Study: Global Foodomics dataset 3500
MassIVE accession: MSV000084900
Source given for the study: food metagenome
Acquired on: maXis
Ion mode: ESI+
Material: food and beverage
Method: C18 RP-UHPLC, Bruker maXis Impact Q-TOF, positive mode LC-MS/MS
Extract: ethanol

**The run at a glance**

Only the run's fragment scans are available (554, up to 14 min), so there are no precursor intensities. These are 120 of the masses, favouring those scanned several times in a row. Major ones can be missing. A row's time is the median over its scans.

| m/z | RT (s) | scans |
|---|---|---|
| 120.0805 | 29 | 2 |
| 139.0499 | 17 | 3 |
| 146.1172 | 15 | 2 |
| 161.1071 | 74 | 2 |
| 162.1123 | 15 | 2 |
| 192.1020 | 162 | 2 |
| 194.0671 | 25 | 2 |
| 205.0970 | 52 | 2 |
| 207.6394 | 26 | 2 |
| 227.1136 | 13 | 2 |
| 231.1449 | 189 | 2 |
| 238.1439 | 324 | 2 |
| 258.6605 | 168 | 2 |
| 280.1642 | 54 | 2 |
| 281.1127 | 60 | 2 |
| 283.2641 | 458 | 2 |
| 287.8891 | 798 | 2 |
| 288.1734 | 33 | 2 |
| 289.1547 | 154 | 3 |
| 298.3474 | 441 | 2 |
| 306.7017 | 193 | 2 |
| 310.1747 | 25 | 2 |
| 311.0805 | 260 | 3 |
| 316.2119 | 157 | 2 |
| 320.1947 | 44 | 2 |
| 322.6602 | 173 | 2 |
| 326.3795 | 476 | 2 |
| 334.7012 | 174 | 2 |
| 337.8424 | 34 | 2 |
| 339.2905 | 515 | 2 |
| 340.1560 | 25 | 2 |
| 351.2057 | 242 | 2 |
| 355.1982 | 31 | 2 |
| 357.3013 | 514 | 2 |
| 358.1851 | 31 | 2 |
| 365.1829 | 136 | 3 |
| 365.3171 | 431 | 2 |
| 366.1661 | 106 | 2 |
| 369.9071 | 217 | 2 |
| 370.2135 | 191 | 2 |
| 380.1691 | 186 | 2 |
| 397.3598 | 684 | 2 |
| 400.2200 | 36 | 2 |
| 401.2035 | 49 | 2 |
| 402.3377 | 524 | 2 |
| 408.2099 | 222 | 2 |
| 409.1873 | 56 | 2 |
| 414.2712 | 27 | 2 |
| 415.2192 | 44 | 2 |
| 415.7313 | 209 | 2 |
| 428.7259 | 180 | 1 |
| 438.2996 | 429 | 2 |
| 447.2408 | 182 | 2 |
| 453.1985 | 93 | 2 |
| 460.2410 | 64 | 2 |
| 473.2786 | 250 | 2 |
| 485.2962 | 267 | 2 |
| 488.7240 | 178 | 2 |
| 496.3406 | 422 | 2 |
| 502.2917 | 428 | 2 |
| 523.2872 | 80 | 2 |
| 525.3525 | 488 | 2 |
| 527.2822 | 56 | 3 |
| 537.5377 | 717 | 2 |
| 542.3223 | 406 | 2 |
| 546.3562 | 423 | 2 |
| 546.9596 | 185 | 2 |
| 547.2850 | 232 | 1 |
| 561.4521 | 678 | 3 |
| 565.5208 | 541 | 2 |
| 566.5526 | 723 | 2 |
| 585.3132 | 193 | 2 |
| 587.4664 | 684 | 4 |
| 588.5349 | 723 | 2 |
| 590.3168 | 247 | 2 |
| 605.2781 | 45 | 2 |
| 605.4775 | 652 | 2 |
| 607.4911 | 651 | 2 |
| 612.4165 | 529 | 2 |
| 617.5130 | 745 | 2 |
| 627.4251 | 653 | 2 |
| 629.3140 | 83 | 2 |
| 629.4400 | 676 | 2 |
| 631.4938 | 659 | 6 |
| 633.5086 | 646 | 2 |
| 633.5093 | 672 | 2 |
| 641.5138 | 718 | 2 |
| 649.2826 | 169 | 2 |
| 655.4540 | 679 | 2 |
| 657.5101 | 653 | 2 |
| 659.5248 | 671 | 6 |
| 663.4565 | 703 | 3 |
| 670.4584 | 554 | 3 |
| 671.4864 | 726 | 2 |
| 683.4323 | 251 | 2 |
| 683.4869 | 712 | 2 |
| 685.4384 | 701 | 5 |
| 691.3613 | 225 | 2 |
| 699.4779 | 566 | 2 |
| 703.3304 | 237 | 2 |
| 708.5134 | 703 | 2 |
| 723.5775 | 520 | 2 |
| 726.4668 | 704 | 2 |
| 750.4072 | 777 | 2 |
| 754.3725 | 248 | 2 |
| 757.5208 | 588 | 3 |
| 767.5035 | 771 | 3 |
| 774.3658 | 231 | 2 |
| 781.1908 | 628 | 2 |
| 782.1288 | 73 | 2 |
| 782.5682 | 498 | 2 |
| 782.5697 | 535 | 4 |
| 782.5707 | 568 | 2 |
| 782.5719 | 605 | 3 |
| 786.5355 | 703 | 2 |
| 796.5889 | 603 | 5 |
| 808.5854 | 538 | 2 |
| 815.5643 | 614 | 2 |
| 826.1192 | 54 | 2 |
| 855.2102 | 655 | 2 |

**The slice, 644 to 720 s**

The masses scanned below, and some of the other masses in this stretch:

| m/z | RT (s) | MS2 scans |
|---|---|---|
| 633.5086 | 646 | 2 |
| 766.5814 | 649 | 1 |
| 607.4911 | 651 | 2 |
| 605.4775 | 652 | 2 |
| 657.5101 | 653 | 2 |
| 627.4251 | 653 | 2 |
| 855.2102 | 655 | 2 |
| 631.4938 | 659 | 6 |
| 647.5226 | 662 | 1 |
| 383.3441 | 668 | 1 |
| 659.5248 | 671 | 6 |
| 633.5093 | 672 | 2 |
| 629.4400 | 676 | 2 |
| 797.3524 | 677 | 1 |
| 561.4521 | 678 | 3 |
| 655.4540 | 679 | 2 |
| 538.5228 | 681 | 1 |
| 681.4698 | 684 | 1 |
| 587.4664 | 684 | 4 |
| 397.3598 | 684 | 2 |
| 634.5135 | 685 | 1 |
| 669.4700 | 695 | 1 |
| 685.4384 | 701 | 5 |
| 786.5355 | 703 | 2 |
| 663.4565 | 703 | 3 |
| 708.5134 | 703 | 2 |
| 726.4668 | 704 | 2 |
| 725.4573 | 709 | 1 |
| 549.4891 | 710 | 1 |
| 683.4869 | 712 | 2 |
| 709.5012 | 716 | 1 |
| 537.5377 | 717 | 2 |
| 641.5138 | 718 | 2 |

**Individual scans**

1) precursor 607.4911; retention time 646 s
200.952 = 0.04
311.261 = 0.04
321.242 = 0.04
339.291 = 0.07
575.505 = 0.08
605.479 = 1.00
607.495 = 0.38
Tentative composition C37H67O6+. This scan alone may not settle the call.

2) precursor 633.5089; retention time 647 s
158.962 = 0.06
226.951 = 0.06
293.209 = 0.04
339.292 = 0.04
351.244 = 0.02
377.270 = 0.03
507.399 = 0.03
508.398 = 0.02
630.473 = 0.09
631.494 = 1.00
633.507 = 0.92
Tentative composition C39H69O6+. This scan alone may not settle the call.

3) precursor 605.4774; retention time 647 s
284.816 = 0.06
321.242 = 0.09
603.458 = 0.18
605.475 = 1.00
Tentative composition C37H65O6+. This scan alone may not settle the call.

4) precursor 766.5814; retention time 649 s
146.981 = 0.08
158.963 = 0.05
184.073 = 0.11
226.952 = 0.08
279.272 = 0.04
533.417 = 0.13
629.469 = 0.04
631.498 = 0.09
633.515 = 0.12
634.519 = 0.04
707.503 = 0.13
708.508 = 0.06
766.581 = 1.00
Tentative composition C44H81NO7P+. This scan alone may not settle the call. Confidence 0.61.
Peak formulas, by exact mass: m/z 184.073 C5H15NO4P+; m/z 707.503 C41H72O7P+ (loss of C3H9N); m/z 766.581 precursor

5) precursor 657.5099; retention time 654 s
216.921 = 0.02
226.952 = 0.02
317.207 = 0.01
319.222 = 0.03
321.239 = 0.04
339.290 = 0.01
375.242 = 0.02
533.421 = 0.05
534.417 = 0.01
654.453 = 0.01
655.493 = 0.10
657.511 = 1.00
Tentative composition C39H70NaO6+. This scan alone may not settle the call.

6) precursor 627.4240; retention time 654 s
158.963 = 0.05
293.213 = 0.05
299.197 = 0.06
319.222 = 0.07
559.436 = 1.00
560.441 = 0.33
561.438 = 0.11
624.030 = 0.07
C36H60NaO7+; most likely C36H60O7 as [M+Na]+. No structure assigned. This scan alone may not settle the call. Confidence 0.72.
Peak formulas, by exact mass: m/z 293.213 C18H29O3+; m/z 319.222 C18H32NaO3+

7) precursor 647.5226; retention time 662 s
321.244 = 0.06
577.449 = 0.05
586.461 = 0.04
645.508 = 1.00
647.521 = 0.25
Tentative composition C38H72NaO6+.

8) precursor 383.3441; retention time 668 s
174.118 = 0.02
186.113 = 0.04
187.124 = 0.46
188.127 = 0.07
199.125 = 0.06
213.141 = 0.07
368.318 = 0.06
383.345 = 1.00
Ranked ion formulas (unconfirmed): C26H43N2+, score 0.15. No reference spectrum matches.

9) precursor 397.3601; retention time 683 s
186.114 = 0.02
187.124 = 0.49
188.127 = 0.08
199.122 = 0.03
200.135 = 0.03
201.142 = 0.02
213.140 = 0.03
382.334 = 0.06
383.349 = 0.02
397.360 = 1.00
Ranked ion formulas (unconfirmed): C27H45N2+, score 0.13. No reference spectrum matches.

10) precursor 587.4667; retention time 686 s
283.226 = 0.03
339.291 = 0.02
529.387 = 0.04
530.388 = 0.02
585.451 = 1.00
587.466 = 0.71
Ranked ion formulas (unconfirmed): C37H63O5+, score 0.56. If right, neutral C37H62O5, [M+H]+. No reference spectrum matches.

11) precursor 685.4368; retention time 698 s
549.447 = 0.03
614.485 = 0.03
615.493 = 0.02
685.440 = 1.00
The ion is C42H63NaO4P+. This ion alone may not settle the call.

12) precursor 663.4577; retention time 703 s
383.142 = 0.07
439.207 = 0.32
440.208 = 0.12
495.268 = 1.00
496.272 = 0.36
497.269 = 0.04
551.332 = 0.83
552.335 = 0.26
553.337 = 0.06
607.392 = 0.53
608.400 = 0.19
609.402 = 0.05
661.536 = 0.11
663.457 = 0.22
Putatively Tris(2,4-di-tert-butylphenyl)phosphate (C42H63O4P, [M+H]+): CC(C)(C)c1ccc(OP(=O)(Oc2ccc(C(C)(C)C)cc2C(C)(C)C)Oc2ccc(C(C)(C)C)cc2C(C)(C)C)c(C(C)(C)C)c1. (Organic acids and derivatives / Organic phosphoric acids and derivatives).
Peak formulas, by exact mass: m/z 383.142 C22H24O4P+; m/z 495.268 C30H40O4P+; m/z 551.332 C34H48O4P+; m/z 607.392 C38H56O4P+ (loss of C4H8); m/z 663.457 precursor

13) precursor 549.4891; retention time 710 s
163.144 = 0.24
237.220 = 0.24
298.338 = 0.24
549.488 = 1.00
Tentative composition C35H65O4+.

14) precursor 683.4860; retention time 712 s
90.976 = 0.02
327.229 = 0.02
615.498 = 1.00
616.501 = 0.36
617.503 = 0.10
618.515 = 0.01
Ranked ion formulas (unconfirmed): C46H67O2S+, score 0.13. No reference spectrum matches.

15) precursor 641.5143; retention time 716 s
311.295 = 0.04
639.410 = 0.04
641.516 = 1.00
C39H70NaO5+; most likely C39H70O5 as [M+Na]+. No structure assigned. Confidence 0.77. Class: Glycerolipids. This scan alone may not settle the call.
Peak formulas, by exact mass: m/z 311.295 C20H39O2+; m/z 641.516 precursor

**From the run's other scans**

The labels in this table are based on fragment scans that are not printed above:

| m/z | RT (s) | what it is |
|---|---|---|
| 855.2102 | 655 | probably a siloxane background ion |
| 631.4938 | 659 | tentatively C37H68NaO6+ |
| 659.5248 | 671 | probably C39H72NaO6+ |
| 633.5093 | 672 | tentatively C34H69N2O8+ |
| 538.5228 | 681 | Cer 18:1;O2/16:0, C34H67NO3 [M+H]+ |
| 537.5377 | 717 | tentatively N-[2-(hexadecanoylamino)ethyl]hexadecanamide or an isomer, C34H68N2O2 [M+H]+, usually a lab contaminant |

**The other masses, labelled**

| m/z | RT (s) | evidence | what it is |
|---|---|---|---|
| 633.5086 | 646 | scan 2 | tentatively C39H69O6+ |
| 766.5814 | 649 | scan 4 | tentatively C44H81NO7P+ |
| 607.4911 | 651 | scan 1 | tentatively C37H67O6+ |
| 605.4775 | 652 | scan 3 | tentatively C37H65O6+ |
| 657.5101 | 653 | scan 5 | tentatively C39H70NaO6+ |
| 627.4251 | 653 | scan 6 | probably C36H60O7 [M+Na]+ |
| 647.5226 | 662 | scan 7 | tentatively C38H72NaO6+ |
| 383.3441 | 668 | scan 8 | unknown |
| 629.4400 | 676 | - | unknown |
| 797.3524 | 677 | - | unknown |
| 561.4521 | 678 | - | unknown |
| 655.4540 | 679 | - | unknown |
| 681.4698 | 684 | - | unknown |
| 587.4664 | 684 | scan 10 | unknown |
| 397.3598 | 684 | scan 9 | unknown |
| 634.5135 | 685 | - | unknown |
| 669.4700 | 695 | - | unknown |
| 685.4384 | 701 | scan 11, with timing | probably [M+Na]+ of the molecule that gives 663.4565 (putatively Tris(2,4-di-tert-butylphenyl)phosphate), usually a lab contaminant |
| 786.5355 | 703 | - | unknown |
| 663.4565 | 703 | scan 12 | putatively Tris(2,4-di-tert-butylphenyl)phosphate, C42H63O4P [M+H]+, usually a lab contaminant |
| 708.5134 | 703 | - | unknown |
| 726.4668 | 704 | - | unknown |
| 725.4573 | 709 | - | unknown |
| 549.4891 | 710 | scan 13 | tentatively C35H65O4+ |
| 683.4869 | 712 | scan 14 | unknown |
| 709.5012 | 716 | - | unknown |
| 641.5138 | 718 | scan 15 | probably C39H70O5 [M+Na]+ |

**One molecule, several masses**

- At 703 s, 2 masses probably come from one molecule, putatively Tris(2,4-di-tert-butylphenyl)phosphate (C42H63O4P), usually a lab contaminant: 663.4565 [M+H]+ and 685.4384 [M+Na]+.